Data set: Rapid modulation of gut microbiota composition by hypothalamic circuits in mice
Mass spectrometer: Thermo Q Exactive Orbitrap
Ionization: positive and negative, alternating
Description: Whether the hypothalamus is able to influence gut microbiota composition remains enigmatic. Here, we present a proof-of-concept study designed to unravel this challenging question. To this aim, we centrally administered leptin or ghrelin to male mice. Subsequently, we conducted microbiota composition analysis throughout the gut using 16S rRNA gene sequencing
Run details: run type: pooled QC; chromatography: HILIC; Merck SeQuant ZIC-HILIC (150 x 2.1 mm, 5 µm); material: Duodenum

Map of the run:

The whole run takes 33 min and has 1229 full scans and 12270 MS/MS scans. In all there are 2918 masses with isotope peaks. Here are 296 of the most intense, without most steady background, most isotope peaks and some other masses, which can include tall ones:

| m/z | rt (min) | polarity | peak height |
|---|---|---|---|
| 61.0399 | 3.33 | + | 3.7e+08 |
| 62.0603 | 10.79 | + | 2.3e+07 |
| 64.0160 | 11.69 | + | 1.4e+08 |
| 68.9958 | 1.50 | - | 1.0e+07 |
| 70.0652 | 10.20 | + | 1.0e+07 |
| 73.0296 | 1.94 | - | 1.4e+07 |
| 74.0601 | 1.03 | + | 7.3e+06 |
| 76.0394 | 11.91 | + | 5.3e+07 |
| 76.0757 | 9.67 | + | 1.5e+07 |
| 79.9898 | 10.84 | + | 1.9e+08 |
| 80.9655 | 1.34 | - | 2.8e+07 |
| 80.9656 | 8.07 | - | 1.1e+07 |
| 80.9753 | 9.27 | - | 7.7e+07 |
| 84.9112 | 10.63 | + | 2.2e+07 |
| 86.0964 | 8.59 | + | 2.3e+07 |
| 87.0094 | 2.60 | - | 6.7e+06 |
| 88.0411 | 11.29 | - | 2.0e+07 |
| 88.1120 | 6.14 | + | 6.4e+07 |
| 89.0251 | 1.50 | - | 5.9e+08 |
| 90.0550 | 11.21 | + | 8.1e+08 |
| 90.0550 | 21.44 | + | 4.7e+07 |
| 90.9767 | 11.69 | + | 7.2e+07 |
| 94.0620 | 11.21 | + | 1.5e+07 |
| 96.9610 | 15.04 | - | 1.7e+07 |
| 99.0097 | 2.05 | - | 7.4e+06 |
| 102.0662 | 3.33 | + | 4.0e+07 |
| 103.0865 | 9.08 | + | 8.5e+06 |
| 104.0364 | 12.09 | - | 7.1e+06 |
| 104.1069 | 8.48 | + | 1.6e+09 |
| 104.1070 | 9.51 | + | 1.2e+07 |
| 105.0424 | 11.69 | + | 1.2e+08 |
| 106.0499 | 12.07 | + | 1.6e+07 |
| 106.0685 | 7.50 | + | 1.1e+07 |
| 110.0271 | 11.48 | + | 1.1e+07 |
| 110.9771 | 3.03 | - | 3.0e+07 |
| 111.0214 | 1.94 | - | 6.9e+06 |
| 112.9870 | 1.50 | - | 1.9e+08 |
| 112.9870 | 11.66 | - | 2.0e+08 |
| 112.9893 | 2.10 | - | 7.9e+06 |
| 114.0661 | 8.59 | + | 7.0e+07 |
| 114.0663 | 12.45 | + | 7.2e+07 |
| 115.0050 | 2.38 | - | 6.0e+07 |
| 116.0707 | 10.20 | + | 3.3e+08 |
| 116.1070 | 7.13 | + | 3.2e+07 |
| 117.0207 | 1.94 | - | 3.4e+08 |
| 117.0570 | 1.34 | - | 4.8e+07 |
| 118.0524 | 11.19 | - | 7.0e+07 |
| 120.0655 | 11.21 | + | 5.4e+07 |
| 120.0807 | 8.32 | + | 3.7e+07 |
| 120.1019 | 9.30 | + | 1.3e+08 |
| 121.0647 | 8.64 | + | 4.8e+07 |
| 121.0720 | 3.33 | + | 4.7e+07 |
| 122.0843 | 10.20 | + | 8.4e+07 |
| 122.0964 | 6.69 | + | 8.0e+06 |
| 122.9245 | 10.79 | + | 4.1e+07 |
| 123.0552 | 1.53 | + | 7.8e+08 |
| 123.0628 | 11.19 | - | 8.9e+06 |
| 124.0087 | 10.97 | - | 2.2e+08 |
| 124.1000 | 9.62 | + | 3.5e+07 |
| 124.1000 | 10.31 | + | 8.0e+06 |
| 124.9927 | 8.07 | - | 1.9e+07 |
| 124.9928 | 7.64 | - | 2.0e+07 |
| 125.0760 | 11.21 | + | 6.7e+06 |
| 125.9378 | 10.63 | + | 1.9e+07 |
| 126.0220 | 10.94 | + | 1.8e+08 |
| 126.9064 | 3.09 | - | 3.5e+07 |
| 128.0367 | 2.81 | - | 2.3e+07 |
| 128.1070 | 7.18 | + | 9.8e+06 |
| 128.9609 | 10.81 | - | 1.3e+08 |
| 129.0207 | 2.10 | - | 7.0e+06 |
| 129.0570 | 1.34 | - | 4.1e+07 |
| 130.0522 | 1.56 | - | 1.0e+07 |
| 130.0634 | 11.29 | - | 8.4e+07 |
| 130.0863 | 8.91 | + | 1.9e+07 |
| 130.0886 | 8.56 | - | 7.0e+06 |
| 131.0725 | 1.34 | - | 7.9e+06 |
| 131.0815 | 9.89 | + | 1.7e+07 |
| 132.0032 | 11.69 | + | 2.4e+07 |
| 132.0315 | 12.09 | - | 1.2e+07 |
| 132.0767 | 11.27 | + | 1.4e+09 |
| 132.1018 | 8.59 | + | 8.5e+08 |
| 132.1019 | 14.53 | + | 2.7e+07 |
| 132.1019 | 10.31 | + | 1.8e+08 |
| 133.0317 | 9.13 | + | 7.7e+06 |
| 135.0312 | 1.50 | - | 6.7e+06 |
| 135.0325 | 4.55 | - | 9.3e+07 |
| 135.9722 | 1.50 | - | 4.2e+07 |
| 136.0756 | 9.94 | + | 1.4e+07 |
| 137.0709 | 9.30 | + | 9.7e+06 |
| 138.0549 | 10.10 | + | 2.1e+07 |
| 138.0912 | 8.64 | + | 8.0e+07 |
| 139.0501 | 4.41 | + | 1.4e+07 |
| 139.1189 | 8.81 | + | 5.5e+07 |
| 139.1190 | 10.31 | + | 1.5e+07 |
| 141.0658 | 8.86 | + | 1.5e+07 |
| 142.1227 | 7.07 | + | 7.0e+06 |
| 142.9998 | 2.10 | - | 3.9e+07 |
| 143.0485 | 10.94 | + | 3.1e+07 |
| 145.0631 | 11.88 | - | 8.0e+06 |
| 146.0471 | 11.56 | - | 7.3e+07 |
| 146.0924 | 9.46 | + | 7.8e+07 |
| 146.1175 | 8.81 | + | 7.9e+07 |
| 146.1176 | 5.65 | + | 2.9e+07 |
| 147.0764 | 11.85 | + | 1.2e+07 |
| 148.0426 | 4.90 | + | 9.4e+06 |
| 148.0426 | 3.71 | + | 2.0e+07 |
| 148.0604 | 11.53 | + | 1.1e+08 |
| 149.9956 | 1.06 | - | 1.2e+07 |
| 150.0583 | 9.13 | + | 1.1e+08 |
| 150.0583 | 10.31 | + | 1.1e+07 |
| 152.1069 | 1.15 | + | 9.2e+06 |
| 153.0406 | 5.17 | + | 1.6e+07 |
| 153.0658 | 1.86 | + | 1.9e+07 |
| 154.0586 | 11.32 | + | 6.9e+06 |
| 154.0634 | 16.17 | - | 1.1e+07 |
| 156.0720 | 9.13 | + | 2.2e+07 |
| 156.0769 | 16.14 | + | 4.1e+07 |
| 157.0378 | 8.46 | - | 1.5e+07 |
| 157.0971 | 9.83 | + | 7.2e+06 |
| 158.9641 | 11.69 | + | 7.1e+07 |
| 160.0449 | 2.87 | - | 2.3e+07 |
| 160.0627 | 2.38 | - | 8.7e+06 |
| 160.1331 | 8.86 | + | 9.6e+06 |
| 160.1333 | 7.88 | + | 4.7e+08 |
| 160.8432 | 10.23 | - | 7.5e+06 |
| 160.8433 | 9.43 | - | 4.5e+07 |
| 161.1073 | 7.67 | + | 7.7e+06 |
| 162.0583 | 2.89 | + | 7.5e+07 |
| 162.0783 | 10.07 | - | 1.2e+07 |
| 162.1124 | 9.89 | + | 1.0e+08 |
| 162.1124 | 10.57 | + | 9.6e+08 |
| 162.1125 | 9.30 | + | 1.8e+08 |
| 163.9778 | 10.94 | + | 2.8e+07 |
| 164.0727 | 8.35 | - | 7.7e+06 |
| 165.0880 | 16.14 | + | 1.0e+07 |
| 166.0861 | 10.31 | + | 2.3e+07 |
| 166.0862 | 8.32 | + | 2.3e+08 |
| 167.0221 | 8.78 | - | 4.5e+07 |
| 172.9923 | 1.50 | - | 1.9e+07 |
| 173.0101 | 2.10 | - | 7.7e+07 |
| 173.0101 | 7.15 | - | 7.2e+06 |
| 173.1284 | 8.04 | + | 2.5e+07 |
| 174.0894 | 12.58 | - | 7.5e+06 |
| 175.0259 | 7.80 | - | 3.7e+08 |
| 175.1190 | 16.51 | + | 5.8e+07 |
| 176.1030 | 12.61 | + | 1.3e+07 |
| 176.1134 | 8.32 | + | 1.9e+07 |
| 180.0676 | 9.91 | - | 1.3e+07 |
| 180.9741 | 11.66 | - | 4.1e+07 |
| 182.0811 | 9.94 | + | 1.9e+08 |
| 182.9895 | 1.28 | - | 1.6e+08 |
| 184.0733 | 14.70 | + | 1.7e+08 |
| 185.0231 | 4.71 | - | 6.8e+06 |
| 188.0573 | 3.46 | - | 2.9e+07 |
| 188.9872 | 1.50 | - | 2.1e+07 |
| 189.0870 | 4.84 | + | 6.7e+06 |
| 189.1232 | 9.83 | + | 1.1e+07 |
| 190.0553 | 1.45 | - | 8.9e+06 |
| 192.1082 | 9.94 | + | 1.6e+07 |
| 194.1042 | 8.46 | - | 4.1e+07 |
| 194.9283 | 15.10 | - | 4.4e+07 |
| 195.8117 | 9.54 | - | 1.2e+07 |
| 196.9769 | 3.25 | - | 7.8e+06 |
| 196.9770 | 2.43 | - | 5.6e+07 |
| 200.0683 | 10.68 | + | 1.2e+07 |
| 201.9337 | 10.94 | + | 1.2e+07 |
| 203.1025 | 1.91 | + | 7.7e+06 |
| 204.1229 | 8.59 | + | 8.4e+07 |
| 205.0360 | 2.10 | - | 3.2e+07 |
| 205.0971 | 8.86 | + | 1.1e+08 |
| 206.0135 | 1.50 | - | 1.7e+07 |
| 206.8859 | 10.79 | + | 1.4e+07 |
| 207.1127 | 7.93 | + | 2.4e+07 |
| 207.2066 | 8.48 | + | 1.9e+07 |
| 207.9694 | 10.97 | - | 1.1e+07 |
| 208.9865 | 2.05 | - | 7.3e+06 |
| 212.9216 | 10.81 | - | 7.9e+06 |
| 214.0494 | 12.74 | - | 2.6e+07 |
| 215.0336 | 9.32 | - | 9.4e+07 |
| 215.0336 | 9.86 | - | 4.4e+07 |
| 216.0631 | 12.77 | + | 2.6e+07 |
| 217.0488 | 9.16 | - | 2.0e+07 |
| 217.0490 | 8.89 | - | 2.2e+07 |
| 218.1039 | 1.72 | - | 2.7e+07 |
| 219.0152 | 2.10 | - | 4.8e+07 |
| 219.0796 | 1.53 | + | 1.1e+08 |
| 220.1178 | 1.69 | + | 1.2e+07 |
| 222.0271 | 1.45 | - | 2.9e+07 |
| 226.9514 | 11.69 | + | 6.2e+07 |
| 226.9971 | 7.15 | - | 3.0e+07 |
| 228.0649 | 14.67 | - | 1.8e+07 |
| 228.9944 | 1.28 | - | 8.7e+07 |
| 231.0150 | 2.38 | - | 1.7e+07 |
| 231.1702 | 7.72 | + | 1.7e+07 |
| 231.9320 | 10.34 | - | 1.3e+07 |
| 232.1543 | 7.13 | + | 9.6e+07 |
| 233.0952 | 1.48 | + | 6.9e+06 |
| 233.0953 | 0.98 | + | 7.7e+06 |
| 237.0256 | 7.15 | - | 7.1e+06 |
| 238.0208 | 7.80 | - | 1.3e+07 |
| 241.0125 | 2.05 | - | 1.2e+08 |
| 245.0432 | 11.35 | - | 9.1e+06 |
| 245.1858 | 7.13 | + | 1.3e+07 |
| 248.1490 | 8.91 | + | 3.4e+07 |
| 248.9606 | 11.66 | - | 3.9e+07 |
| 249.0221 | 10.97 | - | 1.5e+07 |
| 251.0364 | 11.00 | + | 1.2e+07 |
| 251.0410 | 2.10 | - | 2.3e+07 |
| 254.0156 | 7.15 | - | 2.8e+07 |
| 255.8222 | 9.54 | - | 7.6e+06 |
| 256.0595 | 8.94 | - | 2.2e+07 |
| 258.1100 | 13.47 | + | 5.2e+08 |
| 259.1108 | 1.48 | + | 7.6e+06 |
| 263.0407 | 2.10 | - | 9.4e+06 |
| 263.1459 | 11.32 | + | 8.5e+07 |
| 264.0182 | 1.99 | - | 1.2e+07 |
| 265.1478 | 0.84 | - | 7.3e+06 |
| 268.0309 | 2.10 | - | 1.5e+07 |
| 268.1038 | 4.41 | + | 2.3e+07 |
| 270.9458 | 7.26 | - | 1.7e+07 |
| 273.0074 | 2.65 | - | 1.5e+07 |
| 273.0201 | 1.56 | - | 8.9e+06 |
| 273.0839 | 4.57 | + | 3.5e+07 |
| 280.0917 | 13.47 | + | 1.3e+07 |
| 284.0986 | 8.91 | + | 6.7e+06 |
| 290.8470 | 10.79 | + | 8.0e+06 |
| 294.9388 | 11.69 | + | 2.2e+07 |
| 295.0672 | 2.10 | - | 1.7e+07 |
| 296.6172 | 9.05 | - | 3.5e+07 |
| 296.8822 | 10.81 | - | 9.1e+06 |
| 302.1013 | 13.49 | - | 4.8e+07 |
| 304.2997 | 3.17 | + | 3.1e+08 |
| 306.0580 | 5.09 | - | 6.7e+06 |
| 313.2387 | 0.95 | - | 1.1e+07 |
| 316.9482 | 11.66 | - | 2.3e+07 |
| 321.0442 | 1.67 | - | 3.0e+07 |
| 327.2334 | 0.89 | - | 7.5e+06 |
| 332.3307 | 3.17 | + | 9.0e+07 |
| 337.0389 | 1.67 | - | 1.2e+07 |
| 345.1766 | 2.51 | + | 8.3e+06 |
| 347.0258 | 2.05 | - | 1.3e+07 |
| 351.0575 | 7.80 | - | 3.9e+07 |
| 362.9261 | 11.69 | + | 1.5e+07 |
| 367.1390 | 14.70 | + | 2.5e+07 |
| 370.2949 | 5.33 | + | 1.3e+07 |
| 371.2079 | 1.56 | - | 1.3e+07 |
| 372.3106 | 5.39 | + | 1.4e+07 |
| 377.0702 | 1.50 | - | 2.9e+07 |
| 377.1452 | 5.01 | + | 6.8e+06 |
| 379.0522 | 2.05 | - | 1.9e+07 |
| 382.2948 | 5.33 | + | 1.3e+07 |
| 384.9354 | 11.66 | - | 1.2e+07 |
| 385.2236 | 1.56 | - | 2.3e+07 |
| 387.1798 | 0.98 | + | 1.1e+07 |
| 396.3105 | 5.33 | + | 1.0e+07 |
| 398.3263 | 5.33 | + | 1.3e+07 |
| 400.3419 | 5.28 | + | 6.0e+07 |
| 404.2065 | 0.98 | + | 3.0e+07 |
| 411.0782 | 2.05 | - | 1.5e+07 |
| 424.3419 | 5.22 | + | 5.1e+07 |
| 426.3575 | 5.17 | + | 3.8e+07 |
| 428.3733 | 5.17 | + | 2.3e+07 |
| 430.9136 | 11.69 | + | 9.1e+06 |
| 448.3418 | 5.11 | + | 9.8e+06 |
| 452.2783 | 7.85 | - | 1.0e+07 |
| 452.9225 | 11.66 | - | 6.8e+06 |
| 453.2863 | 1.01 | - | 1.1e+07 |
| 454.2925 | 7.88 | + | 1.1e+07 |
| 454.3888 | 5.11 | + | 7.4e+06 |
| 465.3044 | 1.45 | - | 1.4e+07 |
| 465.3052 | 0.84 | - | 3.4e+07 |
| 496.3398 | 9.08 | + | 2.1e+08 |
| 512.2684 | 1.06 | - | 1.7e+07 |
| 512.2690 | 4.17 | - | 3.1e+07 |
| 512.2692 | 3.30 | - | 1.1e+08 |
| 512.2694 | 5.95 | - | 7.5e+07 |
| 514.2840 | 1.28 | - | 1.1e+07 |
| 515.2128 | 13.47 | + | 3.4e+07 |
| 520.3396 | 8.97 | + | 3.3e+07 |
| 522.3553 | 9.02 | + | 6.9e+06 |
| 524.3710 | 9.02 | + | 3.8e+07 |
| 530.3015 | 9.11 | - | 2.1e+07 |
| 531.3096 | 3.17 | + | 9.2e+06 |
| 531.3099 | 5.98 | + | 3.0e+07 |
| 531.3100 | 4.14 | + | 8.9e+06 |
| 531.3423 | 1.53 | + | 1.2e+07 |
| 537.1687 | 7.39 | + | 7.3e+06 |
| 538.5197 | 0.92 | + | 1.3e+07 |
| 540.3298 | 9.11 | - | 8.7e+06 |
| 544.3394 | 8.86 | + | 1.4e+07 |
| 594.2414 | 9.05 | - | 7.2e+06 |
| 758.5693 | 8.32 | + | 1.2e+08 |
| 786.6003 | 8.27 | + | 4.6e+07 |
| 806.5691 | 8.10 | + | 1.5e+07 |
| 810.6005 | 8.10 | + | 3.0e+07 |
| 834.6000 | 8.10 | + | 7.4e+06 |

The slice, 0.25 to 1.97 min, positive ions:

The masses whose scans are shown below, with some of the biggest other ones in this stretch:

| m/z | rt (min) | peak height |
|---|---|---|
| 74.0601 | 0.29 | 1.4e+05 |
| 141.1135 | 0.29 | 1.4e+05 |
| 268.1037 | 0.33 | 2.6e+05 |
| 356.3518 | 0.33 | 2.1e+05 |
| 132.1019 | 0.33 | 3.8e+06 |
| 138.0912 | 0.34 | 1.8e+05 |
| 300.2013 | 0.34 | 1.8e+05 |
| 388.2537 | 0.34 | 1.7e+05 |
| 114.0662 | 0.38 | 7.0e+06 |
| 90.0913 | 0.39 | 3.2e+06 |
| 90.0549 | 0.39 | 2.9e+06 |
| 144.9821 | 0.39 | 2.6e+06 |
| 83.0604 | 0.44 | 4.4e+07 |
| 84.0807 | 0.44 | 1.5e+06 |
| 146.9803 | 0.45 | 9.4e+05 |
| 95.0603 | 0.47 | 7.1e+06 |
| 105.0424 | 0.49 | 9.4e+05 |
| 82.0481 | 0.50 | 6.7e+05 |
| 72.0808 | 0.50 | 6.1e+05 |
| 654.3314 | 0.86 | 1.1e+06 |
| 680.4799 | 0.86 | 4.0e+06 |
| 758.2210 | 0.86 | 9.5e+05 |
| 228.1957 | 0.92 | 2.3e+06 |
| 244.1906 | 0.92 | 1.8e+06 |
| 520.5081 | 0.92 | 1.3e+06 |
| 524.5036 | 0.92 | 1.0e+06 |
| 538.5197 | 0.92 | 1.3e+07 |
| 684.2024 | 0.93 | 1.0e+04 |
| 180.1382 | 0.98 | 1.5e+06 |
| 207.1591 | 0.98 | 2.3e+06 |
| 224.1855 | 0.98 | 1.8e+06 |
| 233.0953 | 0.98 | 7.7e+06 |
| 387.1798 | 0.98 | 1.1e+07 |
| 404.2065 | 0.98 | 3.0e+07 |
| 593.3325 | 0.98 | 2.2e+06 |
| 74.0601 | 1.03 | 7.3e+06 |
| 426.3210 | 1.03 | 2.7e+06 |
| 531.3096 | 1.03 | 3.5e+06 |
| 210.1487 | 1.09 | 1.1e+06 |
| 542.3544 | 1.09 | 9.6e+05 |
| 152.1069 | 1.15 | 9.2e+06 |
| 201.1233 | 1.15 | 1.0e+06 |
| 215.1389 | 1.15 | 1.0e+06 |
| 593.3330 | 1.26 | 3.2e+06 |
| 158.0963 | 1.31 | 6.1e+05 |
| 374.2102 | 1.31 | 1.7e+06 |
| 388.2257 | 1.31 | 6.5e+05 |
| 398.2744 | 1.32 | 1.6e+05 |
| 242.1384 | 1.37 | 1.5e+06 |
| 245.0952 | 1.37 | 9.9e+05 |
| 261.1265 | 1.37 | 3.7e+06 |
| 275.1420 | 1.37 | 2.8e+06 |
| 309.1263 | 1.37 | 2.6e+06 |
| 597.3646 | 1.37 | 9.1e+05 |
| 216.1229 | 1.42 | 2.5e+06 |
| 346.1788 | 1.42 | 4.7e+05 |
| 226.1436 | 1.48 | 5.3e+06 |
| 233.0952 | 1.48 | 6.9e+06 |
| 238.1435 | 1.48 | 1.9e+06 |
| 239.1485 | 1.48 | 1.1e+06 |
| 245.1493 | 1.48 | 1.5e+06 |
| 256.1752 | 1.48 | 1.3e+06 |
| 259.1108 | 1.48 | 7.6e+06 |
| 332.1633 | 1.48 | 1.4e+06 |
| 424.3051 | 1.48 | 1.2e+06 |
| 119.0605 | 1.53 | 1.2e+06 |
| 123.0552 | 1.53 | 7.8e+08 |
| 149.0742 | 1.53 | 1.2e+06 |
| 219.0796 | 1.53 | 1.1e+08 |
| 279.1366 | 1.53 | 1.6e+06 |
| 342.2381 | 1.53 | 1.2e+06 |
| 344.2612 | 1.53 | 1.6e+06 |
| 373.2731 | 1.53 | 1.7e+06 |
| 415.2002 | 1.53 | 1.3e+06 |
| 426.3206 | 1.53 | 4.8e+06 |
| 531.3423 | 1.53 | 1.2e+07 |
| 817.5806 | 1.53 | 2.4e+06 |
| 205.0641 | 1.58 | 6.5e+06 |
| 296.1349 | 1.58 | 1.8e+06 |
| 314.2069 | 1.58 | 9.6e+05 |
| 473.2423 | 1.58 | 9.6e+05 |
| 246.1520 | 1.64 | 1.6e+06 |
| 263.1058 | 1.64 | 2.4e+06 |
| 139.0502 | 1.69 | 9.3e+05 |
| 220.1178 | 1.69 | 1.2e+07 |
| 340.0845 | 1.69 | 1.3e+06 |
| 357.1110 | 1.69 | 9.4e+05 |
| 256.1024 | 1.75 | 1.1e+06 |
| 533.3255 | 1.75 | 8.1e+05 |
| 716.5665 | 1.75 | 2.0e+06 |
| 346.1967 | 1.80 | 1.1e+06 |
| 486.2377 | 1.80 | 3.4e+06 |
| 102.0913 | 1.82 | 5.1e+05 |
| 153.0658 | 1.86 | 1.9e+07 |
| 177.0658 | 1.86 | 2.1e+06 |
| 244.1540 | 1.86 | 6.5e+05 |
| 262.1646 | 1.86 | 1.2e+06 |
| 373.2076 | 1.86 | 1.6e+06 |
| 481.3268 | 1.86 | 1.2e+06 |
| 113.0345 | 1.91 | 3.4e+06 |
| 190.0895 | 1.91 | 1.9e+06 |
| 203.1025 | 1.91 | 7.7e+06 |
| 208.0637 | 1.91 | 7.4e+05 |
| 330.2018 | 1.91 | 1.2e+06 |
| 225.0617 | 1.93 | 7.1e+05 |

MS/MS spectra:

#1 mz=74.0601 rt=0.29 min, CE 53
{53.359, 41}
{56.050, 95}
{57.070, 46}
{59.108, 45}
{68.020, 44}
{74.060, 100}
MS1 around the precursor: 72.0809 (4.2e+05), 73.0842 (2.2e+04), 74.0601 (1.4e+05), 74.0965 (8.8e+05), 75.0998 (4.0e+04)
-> Ion C3H8NO+, likely [M+H]+ of C3H7NO; structure open. The spectrum may be mixed.

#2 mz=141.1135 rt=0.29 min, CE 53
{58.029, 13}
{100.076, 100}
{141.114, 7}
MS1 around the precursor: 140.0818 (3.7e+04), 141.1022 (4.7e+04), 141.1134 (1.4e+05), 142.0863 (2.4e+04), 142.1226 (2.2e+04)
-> Tentative composition C6H13N4+.

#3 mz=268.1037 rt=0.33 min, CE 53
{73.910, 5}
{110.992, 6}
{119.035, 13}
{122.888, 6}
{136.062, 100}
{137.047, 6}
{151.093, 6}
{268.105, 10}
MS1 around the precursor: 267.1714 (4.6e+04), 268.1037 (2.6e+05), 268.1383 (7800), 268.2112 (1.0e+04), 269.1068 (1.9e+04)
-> Likely Adenosine, Nc1ncnc2c1ncn2C1OC(CO)C(O)C1O (C10H13N5O4, [M+H]+). Confidence 0.83. Class: Purine nucleosides.
Candidates for C10H13N5O4 [M+H]+, with the chance of each:
  Adenosine, Nc1ncnc2c1ncn2C1OC(CO)C(O)C1O 0.83
  something else 0.17
Peaks:
  268.105 C10H14N5O4+ precursor
  137.047 C5H5N4O+
  136.062 C5H6N5+ protonated adenine
  119.035 C5H3N4+

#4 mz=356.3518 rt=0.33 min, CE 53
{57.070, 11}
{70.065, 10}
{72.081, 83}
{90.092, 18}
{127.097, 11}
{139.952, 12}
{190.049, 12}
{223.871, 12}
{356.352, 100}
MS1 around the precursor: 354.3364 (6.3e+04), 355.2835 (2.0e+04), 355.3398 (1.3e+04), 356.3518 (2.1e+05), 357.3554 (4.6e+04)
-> Ion C22H46NO2+, likely [M+H]+ of C22H45NO2; structure open. Confidence 0.88. Class: Fatty Acyls.
Peaks:
  356.352 C22H46NO2+ precursor
  90.092 C4H12NO+
  72.081 C4H10N+
  70.065 C4H8N+
  57.070 C4H9+

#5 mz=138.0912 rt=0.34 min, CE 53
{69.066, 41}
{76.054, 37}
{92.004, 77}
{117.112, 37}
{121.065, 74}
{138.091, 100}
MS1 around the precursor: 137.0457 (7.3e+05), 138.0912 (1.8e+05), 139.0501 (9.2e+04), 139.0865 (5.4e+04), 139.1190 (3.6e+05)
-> Tentative composition C8H12NO+. Some main peaks are unassigned, so the spectrum may be mixed.

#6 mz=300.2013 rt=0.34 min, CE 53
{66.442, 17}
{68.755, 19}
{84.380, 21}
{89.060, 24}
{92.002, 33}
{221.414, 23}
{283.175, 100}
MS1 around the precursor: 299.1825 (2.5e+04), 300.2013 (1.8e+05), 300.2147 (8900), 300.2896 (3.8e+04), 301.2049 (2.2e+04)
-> Tentative composition C12H30NO7+. Confidence 0.51.
Candidates for C12H26O7 [M+NH4]+, with the chance of each:
  Hexaethylene glycol, OCCOCCOCCOCCOCCOCCO 0.34
  something else 0.66
Peaks:
  283.175 C12H27O7+ loss of NH3
  89.060 C4H9O2+

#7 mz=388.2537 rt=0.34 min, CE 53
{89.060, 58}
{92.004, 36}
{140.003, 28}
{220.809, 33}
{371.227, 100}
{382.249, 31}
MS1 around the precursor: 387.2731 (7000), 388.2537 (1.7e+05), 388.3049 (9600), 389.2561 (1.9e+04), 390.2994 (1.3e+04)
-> Likely Octaethylene glycol, OCCOCCOCCOCCOCCOCCOCCOCCO (C16H34O9, [M+NH4]+). Confidence 0.72.
Candidates for C16H34O9 [M+NH4]+, with the chance of each:
  Octaethylene glycol, OCCOCCOCCOCCOCCOCCOCCOCCO 0.72
  something else 0.28
Peaks:
  371.227 C16H35O9+ loss of NH3
  89.060 C4H9O2+

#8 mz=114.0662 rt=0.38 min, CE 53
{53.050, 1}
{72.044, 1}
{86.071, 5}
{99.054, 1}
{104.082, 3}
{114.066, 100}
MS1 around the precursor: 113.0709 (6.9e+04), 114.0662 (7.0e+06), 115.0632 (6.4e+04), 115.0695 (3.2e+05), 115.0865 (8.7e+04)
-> Ion C4H8N3O+, likely [M+H]+ of C4H7N3O; structure open. Confidence 0.88.
Candidates for C4H7N3O [M+H]+, with the chance of each:
  Creatinine, Cn1cc(O)nc1N 0.16
  something else 0.84
Peaks:
  114.066 C4H8N3O+ precursor
  86.071 C3H8N3+ loss of CO
  72.044 C3H6NO+ loss of CH2N2

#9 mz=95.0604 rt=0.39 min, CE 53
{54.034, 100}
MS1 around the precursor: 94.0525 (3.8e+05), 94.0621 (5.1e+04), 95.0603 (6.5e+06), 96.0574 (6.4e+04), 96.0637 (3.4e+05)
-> The ion is C5H7N2+. Confidence 1.00.
Peaks:
  54.034 C3H4N+ loss of C2H3N

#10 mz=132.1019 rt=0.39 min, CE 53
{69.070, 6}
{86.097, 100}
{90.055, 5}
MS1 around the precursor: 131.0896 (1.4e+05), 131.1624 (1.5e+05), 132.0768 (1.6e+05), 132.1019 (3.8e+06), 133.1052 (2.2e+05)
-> Tentatively Leucine, CC(C)CC(N)C(=O)O or a related isomer (C6H13NO2, [M+H]+). Confidence 0.55. Class: Carboxylic acids and derivatives.
Candidates for C6H13NO2 [M+H]+, with the chance of each:
  Leucine, CC(C)CC(N)C(=O)O 0.28
  Isoleucine, CCC(C)C(N)C(=O)O 0.09
  something else 0.63
Peaks:
  90.055 C3H8NO2+ loss of C3H6
  86.097 C5H12N+ loss of CH2O2
  69.070 C5H9+ loss of CH5NO2

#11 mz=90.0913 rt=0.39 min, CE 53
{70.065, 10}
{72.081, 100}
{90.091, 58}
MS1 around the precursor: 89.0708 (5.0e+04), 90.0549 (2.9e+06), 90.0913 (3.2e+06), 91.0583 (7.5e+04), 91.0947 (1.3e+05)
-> Tentatively Dimethylethanolamine, CN(C)CCO or a related isomer (C4H11NO, [M+H]+). Confidence 0.52. Class: Organonitrogen compounds.
Candidates for C4H11NO [M+H]+, with the chance of each:
  Dimethylethanolamine, CN(C)CCO 0.45
  something else 0.55
Peaks:
  90.091 C4H12NO+ precursor
  72.081 C4H10N+ loss of H2O

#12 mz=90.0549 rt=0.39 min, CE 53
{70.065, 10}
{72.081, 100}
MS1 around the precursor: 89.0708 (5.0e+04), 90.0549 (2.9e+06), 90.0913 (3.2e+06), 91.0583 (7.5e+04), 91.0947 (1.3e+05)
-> The ion is C3H8NO2+. Some main peaks are unassigned, so the spectrum may be mixed. The spectrum may be mixed.

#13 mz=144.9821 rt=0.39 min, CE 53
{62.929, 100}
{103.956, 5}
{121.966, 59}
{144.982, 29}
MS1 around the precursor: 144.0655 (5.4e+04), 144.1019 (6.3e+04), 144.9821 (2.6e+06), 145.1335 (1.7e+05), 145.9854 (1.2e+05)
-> Likely inorganic or metal-containing ion. Confidence 0.80.

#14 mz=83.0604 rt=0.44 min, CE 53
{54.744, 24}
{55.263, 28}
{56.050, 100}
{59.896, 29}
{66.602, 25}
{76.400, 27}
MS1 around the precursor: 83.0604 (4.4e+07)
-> The ion is C4H7N2+. A better scan would help confirm this. Some main peaks are unassigned, so the spectrum may be mixed.

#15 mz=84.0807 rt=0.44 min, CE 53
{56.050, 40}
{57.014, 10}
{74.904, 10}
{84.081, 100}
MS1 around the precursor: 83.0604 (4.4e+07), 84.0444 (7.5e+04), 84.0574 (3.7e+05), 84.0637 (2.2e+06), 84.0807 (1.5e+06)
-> Ion C5H10N+, likely [M+H]+ of C5H9N; structure open. Confidence 0.85. The spectrum may be mixed.
Candidates for C5H9N [M+H]+, with the chance of each:
  Pentanenitrile, CCCCC#N 0.33
  2-Methylbutyronitrile, CCC(C)C#N 0.04
  something else 0.63
Peaks:
  84.081 C5H10N+ precursor
  56.050 C3H6N+ loss of C2H4

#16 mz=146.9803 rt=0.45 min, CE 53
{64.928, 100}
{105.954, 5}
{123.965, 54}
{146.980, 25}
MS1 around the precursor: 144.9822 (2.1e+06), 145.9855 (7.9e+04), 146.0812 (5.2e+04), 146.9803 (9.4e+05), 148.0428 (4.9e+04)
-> Likely inorganic or metal-containing ion. Confidence 0.80.

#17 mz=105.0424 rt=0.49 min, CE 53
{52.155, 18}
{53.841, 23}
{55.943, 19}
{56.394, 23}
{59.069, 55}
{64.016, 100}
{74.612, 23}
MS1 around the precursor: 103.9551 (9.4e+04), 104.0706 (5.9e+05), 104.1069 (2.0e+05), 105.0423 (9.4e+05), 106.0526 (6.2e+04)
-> Tentative composition C4H6N2Na+. Some main peaks are unassigned, so the spectrum may be mixed.

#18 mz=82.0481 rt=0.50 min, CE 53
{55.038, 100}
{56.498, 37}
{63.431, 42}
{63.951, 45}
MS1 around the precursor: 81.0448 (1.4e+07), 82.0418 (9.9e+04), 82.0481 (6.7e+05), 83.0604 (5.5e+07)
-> The ion is C4H5N2+. What was isolated is the M+1 isotope of that ion.

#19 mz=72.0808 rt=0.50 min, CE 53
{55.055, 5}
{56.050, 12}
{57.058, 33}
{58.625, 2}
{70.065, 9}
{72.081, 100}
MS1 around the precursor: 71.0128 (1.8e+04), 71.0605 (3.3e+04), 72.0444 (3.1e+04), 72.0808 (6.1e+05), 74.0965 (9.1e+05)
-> The ion is C4H10N+. Possibly formed in the source. Confidence 1.00.
Peaks:
  72.081 C4H10N+ precursor
  56.050 C3H6N+ loss of CH4
  55.055 C4H7+ loss of NH3

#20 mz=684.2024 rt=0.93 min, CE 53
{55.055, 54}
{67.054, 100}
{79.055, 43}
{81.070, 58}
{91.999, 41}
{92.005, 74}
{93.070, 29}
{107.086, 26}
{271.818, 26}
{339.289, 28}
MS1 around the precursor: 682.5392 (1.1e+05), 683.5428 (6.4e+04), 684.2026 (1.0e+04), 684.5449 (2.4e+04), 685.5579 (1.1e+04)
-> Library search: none. No confident formula. Small ions: 107.086 C8H11+, 93.070 C7H9+, 81.070 C6H9+, 79.055 C6H7+, 67.054 C5H7+, 55.055 C4H7+. The spectrum may be mixed.

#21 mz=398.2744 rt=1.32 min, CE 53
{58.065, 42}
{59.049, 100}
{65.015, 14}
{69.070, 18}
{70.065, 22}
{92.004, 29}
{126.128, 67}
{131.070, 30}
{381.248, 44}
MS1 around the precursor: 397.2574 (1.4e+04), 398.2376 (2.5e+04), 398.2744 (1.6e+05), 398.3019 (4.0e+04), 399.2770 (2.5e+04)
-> The ion is C18H40NO8+. Confidence 0.98. Class: Organooxygen compounds. A better scan would help confirm this.
Peaks:
  381.248 C18H37O8+ loss of NH3
  131.070 C6H11O3+
  69.070 C5H9+
  59.049 C3H7O+

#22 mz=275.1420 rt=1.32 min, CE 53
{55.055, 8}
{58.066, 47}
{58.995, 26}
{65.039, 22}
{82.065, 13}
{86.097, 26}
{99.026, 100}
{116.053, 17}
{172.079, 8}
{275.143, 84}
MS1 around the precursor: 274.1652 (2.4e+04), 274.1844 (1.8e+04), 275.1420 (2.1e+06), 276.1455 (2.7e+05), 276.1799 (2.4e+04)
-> Ion C12H23N2O3S+, likely [M+H]+ of C12H22N2O3S; structure open. Confidence 0.87. Class: Carboxylic acids and derivatives.
Candidates for C12H22N2O3S [M+H]+, with the chance of each:
  CCC(C)C(NC(=O)C1CSC(C)(C)N1)C(=O)O (in silico) 0.12
  CC(C)CC(NC(=O)C1CSC(C)(C)N1)C(=O)O (in silico) 0.06
  something else 0.82
Peaks:
  275.143 C12H23N2O3S+ precursor
  172.079 C8H14NOS+
  116.053 C5H10NS+
  99.026 C5H7S+
  86.097 C5H12N+
  82.065 C5H8N+
  65.039 C5H5+
  58.995 C2H3S+
  58.066 C3H8N+
  55.055 C4H7+

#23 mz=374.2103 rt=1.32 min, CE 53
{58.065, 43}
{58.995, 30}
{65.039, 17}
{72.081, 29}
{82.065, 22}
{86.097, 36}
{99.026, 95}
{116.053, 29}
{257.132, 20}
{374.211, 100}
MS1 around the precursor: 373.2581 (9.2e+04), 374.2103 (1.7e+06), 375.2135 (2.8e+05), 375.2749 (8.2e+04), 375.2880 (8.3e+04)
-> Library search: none. Candidate ion formulas, none certain: C17H32N3O4S+ 0.58. If right, neutral C17H31N3O4S, [M+H]+. Assuming C17H32N3O4S+: fragment formulas: 257.132 C12H21N2O2S+, 116.053 C5H10NS+, 99.026 C5H7S+, 86.097 C5H12N+, 82.065 C5H8N+, 72.081 C4H10N+, 65.039 C5H5+, 58.995 C2H3S+, 58.065 C3H8N+.

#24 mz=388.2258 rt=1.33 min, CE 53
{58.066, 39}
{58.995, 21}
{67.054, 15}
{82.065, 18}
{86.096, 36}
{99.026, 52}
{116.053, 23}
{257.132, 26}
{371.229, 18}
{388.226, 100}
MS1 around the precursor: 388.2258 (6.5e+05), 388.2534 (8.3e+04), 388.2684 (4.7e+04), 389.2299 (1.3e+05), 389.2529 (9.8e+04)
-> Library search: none. Candidate ion formulas, none certain: C18H34N3O4S+ 0.35. Small ions: 86.096 C5H12N+, 82.065 C5H8N+, 67.054 C5H7+, 58.066 C3H8N+.

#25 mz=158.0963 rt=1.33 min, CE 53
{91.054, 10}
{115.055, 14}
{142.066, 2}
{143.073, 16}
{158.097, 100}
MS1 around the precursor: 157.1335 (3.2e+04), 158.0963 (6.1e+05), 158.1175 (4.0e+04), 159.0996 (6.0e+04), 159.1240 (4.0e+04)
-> Ion C11H12N+, likely [M+H]+ of C11H11N; structure open. Confidence 0.86.
Candidates for C11H11N [M+H]+, with the chance of each:
  2,6-Dimethylquinoline, Cc1ccc2nc(C)ccc2c1 0.14
  2,4-dimethylquinoline, Cc1cc(C)c2ccccc2n1 0.08
  2,7-dimethylquinoline, Cc1ccc2ccc(C)nc2c1 0.06
  2,8-dimethylquinoline, Cc1ccc2cccc(C)c2n1 0.05
  something else 0.67
Peaks:
  158.097 C11H12N+ precursor
  143.073 C10H9N+•
  142.066 C10H8N+ loss of CH4
  115.055 C9H7+ loss of C2H5N
  91.054 C7H7+ loss of C4H5N

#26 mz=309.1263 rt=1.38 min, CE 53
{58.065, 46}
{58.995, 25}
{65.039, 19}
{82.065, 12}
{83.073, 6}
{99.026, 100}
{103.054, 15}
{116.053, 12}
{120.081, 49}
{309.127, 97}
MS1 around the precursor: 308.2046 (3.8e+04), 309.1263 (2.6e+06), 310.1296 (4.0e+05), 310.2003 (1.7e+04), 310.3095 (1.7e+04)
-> Ion C15H21N2O3S+, likely [M+H]+ of C15H20N2O3S; structure open. Confidence 0.84.
Candidates for C15H20N2O3S [M+H]+, with the chance of each:
  CC1(C)NC(C(=O)NC(Cc2ccccc2)C(=O)O)CS1 (in silico) 0.20
  something else 0.80
Peaks:
  309.127 C15H21N2O3S+ precursor
  120.081 C8H10N+
  116.053 C5H10NS+
  103.054 C8H7+
  99.026 C5H7S+
  82.065 C5H8N+
  65.039 C5H5+
  58.995 C2H3S+
  58.065 C3H8N+

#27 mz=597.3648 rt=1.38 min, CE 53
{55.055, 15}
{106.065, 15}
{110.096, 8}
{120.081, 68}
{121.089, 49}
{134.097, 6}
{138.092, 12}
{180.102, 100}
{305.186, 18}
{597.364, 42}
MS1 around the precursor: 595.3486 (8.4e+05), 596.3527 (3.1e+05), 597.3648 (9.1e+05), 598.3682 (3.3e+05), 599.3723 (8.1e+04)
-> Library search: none. Candidate ion formulas, none certain: C33H49N4O6+ 0.24. Small ions: 138.092 C8H12NO+, 134.097 C9H12N+, 120.081 C8H10N+, 110.096 C7H12N+, 106.065 C7H8N+, 55.055 C4H7+.

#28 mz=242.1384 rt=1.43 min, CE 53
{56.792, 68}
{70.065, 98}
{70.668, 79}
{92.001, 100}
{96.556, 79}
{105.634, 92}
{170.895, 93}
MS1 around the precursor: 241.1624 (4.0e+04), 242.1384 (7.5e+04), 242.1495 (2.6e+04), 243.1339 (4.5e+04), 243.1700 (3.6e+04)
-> The ion is C12H20NO4+. A better scan would help confirm this. Some main peaks are unassigned, so the spectrum may be mixed.

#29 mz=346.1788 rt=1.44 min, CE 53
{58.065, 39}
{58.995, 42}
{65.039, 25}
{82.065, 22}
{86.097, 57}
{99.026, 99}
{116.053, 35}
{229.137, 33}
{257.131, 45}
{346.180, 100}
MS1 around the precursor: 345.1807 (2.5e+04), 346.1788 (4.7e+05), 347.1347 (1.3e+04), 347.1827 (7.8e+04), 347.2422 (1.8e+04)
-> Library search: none. Candidate ion formulas, none certain: C15H28N3O4S+ 0.24. Small ions: 86.097 C5H12N+, 82.065 C5H8N+, 65.039 C5H5+, 58.065 C3H8N+.

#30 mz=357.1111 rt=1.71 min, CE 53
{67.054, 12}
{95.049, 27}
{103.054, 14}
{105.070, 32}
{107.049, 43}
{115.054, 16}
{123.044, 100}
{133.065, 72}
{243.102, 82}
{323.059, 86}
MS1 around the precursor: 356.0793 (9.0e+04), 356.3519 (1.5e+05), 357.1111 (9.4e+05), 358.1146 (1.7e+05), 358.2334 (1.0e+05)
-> The ion is C15H21N2O6S+. This ion alone may not settle the call. Confidence 0.93.
Peaks:
  133.065 C9H9O+
  123.044 C7H7O2+
  115.054 C9H7+
  107.049 C7H7O+
  105.070 C8H9+
  103.054 C8H7+
  95.049 C6H7O+
  67.054 C5H7+

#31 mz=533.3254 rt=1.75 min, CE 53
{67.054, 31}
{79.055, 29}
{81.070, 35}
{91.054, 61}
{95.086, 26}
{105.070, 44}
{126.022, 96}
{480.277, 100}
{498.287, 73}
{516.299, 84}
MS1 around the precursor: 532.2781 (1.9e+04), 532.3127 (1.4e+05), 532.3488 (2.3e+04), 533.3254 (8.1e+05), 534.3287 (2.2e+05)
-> Tentatively Taurocholic acid, CC(CCC(=O)NCCS(=O)(=O)O)C1CCC2C3C(O)CC4CC(O)CCC4(C)C3CC(O)C12C or a related isomer (C26H45NO7S, [M+NH4]+). Confidence 0.54. Class: Steroids and steroid derivatives.
Peaks:
  516.299 C26H46NO7S+ loss of NH3
  480.277 C26H42NO5S+ loss of 2 H2O + NH3
  126.022 C2H8NO3S+
  105.070 C8H9+
  95.086 C7H11+
  91.054 C7H7+
  81.070 C6H9+
  79.055 C6H7+
  67.054 C5H7+

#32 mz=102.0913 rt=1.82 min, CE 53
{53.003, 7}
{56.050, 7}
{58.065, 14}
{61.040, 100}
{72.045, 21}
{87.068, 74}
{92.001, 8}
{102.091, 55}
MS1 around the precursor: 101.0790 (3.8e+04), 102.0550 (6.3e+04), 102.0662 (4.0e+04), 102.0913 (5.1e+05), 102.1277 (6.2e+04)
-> The ion is C5H12NO+. Confidence 0.96.
Peaks:
  102.091 C5H12NO+ precursor
  72.045 C3H6NO+ loss of C2H6
  58.065 C3H8N+ loss of C2H4O
  56.050 C3H6N+ loss of C2H6O

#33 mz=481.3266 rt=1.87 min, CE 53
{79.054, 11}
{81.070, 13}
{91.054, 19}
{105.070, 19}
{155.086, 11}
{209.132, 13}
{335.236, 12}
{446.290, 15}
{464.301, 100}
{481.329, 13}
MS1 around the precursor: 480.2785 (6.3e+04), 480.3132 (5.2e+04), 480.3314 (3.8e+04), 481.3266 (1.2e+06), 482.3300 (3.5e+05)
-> Ion C26H45N2O6+, likely [M+NH4]+ of C26H41NO6; structure open. Confidence 0.71.
Candidates for C26H41NO6 [M+NH4]+, with the chance of each:
  7-oxo-glycodeoxycholate, CC(CCC(=O)NCC(=O)O)C1CCC2C3C(=O)CC4CC(O)CCC4(C)C3CC(O)C12C 0.12
  something else 0.88
Peaks:
  481.329 C26H45N2O6+ precursor
  464.301 C26H42NO6+ loss of NH3
  446.290 C26H40NO5+ loss of H2O + NH3
  209.132 C16H17+
  155.086 C12H11+
  105.070 C8H9+
  91.054 C7H7+
  81.070 C6H9+
  79.054 C6H7+

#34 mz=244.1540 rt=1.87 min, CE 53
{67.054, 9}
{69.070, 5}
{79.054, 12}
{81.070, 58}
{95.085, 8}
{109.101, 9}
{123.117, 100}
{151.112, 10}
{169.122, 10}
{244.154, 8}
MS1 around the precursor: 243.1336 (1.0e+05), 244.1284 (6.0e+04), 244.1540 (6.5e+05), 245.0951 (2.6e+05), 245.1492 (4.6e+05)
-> The ion is C12H22NO4+. Confidence 0.99. Class: Carboxylic acids and derivatives.
Peaks:
  244.154 C12H22NO4+ precursor
  169.122 C10H17O2+ loss of C2H5NO2
  151.112 C10H15O+ loss of C2H7NO3
  123.117 C9H15+
  109.101 C8H13+
  95.085 C7H11+
  81.070 C6H9+
  79.054 C6H7+
  69.070 C5H9+
  67.054 C5H7+

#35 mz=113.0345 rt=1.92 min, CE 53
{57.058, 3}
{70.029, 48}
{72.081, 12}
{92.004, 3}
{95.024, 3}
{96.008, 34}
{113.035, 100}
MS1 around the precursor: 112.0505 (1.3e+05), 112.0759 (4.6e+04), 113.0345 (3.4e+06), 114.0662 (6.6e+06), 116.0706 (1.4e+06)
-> The ion is C4H5N2O2+. Confidence 1.00.
Peaks:
  113.035 C4H5N2O2+ precursor
  96.008 C4H2NO2+ loss of NH3
  95.024 C4H3N2O+ loss of H2O
  70.029 C3H4NO+ loss of HNCO

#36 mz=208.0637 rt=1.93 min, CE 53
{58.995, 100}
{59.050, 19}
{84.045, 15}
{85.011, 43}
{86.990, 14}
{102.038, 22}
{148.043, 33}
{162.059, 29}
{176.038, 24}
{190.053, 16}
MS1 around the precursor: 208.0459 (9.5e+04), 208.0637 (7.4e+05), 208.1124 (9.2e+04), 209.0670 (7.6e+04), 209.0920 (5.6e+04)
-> Ion C7H14NO4S+, likely [M+H]+ of C7H13NO4S; structure open. Confidence 0.99. Class: Carboxylic acids and derivatives.
Candidates for C7H13NO4S [M+H]+, with the chance of each:
  COC(C)C(=O)NC(CS)C(=O)O (in silico) 0.06
  CC(CC(=O)O)NC(CS)C(=O)O (in silico) 0.05
  something else 0.89
Peaks:
  190.053 C7H12NO3S+ loss of H2O
  176.038 C6H10NO3S+ loss of CH4O
  162.059 C6H12NO2S+ loss of CH2O2
  148.043 C5H10NO2S+ loss of C2H4O2
  102.038 C4H8NS+
  86.990 C3H3OS+
  85.011 C4H5S+
  84.045 C4H6NO+
  59.050 C3H7O+
  58.995 C2H3S+

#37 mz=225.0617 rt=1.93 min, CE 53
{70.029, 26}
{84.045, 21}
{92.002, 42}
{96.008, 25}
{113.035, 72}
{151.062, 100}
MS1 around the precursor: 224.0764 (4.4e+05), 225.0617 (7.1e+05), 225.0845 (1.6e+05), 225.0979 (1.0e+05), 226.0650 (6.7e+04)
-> The ion is C8H9N4O4+. Confidence 1.00.
Peaks:
  151.062 C6H7N4O+ loss of C2H2O3
  113.035 C4H5N2O2+
  96.008 C4H2NO2+
  84.045 C4H6NO+
  70.029 C3H4NO+

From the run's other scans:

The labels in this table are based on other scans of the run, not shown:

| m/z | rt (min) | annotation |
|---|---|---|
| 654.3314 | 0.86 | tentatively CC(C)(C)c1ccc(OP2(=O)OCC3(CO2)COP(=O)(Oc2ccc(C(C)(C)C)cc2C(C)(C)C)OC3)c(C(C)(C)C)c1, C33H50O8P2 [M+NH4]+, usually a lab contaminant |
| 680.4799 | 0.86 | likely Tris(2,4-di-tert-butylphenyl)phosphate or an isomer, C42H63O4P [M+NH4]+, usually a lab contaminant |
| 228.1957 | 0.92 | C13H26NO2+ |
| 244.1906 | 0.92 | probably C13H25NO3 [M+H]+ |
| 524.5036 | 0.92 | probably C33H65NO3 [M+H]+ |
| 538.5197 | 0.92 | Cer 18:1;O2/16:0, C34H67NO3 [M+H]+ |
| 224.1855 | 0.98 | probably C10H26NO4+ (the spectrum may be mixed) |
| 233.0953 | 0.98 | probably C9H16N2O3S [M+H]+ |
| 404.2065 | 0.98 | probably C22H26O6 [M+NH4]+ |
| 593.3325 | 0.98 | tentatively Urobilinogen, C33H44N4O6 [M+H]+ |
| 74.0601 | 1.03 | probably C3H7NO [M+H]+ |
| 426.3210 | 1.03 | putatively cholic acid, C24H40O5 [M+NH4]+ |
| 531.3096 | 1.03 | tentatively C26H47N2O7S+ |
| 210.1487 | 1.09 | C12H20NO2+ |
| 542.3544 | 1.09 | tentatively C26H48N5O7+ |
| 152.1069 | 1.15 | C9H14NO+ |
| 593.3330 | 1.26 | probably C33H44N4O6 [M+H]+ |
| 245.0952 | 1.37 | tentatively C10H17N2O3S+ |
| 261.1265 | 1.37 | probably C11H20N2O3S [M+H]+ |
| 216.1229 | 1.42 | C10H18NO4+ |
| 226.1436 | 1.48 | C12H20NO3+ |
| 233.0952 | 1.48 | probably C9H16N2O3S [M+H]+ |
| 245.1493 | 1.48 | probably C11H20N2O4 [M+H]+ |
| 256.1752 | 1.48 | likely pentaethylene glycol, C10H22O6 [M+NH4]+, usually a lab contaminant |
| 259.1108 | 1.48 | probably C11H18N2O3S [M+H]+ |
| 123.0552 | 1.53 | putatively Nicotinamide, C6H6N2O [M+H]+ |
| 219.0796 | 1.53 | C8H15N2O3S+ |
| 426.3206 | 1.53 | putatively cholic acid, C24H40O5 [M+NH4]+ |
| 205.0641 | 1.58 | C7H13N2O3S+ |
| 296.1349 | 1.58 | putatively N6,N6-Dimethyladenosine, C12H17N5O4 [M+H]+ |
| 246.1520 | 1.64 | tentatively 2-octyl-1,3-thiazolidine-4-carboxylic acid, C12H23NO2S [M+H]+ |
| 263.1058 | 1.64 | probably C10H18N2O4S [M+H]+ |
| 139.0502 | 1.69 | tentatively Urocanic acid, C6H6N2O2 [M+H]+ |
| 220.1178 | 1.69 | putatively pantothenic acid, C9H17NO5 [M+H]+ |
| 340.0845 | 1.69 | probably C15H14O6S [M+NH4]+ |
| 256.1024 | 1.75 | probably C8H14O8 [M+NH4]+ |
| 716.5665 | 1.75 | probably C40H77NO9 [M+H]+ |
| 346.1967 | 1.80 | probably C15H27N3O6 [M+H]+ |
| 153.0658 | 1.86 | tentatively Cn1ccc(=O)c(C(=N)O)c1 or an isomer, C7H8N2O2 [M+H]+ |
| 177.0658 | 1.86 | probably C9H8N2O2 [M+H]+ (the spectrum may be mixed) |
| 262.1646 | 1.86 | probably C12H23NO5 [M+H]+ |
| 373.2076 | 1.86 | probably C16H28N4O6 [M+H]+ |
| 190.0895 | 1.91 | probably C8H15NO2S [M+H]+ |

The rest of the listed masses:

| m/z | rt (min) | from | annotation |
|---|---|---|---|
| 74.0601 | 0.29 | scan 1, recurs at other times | probably C3H7NO [M+H]+ (the spectrum may be mixed) (perhaps background, or a peak's tail) |
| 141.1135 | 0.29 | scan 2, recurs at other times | tentatively C6H13N4+ (perhaps background, or a peak's tail) |
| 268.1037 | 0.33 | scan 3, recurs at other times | likely Adenosine, C10H13N5O4 [M+H]+ (perhaps background, or a peak's tail) |
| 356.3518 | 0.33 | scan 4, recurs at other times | probably C22H45NO2 [M+H]+ (perhaps background, or a peak's tail) |
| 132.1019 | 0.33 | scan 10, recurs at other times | tentatively Leucine or an isomer, C6H13NO2 [M+H]+ (perhaps background, or a peak's tail) |
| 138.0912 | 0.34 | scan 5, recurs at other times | tentatively C8H12NO+ (the spectrum may be mixed) (perhaps background, or a peak's tail) |
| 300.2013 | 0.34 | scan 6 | tentatively C12H30NO7+ |
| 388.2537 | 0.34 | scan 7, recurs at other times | likely Octaethylene glycol, C16H34O9 [M+NH4]+, usually a lab contaminant (perhaps background, or a peak's tail) |
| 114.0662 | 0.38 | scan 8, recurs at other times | probably C4H7N3O [M+H]+ (perhaps background, or a peak's tail) |
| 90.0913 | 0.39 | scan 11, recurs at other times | tentatively Dimethylethanolamine or an isomer, C4H11NO [M+H]+ (perhaps background, or a peak's tail) |
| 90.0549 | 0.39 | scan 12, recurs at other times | probably C3H8NO2+ (the spectrum may be mixed) (perhaps background, or a peak's tail) |
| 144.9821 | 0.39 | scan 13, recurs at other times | probably an inorganic or metal-containing ion (perhaps background, or a peak's tail) |
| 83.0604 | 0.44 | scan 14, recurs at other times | probably C4H7N2+ (the spectrum may be mixed) (perhaps background, or a peak's tail) |
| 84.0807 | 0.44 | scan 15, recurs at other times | probably C5H9N [M+H]+ (the spectrum may be mixed) (perhaps background, or a peak's tail) |
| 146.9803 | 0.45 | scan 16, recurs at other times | probably an inorganic or metal-containing ion (perhaps background, or a peak's tail) |
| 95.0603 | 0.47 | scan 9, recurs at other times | C5H7N2+ (perhaps background, or a peak's tail) |
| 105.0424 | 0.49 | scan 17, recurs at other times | tentatively C4H6N2Na+ (the spectrum may be mixed) (perhaps background, or a peak's tail) |
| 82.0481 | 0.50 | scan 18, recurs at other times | perhaps an isotope peak of C4H5N2+ (perhaps background, or a peak's tail) |
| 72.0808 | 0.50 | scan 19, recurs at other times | C4H10N+ (perhaps background, or a peak's tail) |
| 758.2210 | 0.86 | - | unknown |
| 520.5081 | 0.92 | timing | probably [M+H-H2O]+ of the molecule that gives 538.5197 (Cer 18:1;O2/16:0) |
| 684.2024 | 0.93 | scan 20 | unknown |
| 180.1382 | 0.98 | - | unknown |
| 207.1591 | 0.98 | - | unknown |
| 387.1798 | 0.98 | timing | probably [M+H]+ of the molecule that gives 404.2065 (C22H26O6) |
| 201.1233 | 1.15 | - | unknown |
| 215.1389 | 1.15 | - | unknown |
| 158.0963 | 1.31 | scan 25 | probably C11H11N [M+H]+ |
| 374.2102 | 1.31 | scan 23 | unknown |
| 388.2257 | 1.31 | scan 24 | unknown |
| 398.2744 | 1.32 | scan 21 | probably C18H40NO8+ |
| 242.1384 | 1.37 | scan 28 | probably C12H20NO4+ (the spectrum may be mixed) |
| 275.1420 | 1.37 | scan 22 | probably C12H22N2O3S [M+H]+ |
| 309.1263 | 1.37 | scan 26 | probably C15H20N2O3S [M+H]+ |
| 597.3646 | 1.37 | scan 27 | unknown |
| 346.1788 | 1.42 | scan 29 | unknown |
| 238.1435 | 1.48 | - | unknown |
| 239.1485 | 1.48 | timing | probably [M+H]+ of the molecule that gives 256.1752 (likely pentaethylene glycol), usually a lab contaminant |
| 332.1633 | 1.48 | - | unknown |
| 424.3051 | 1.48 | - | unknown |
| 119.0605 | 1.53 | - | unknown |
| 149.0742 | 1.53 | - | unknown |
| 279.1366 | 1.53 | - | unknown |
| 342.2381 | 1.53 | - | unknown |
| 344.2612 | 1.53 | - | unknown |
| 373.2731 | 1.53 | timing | probably [M+H-2H2O]+ of the molecule that gives 426.3206 (putatively cholic acid) |
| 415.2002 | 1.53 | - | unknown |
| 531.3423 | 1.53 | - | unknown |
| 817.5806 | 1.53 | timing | probably [2M+H]+ of the molecule that gives 426.3206 (putatively cholic acid) |
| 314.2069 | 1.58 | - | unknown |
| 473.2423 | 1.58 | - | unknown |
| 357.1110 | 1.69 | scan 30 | probably C15H21N2O6S+ |
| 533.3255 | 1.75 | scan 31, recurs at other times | tentatively Taurocholic acid or an isomer, C26H45NO7S [M+NH4]+ (perhaps background, or a peak's tail) |
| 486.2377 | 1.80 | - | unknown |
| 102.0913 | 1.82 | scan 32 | C5H12NO+ |
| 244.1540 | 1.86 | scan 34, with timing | probably [M+H-H2O]+ of the molecule that gives 262.1646 (C12H23NO5) |
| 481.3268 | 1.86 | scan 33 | probably C26H41NO6 [M+NH4]+ |
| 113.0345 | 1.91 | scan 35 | C4H5N2O2+ |
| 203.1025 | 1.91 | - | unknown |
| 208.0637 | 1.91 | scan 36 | probably C7H13NO4S [M+H]+ |
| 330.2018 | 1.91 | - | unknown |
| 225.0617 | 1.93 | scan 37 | C8H9N4O4+ |

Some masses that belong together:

- At 0.92 min, 2 masses probably come from one molecule, Cer 18:1;O2/16:0 (C34H67NO3): 538.5197 [M+H]+ and 520.5081 [M+H-H2O]+.
- At 0.98 min, 2 masses probably come from one molecule, C22H26O6: 404.2065 [M+NH4]+ and 387.1798 [M+H]+.
- At 1.48 min, 2 masses probably come from one molecule, likely pentaethylene glycol (C10H22O6), usually a lab contaminant: 256.1752 [M+NH4]+ and 239.1485 [M+H]+.
- At 1.53 min, 3 masses probably come from one molecule, putatively cholic acid (C24H40O5): 426.3206 [M+NH4]+, 373.2731 [M+H-2H2O]+ and 817.5806 [2M+H]+.
- At 1.86 min, 2 masses probably come from one molecule, C12H23NO5: 262.1646 [M+H]+ and 244.1540 [M+H-H2O]+.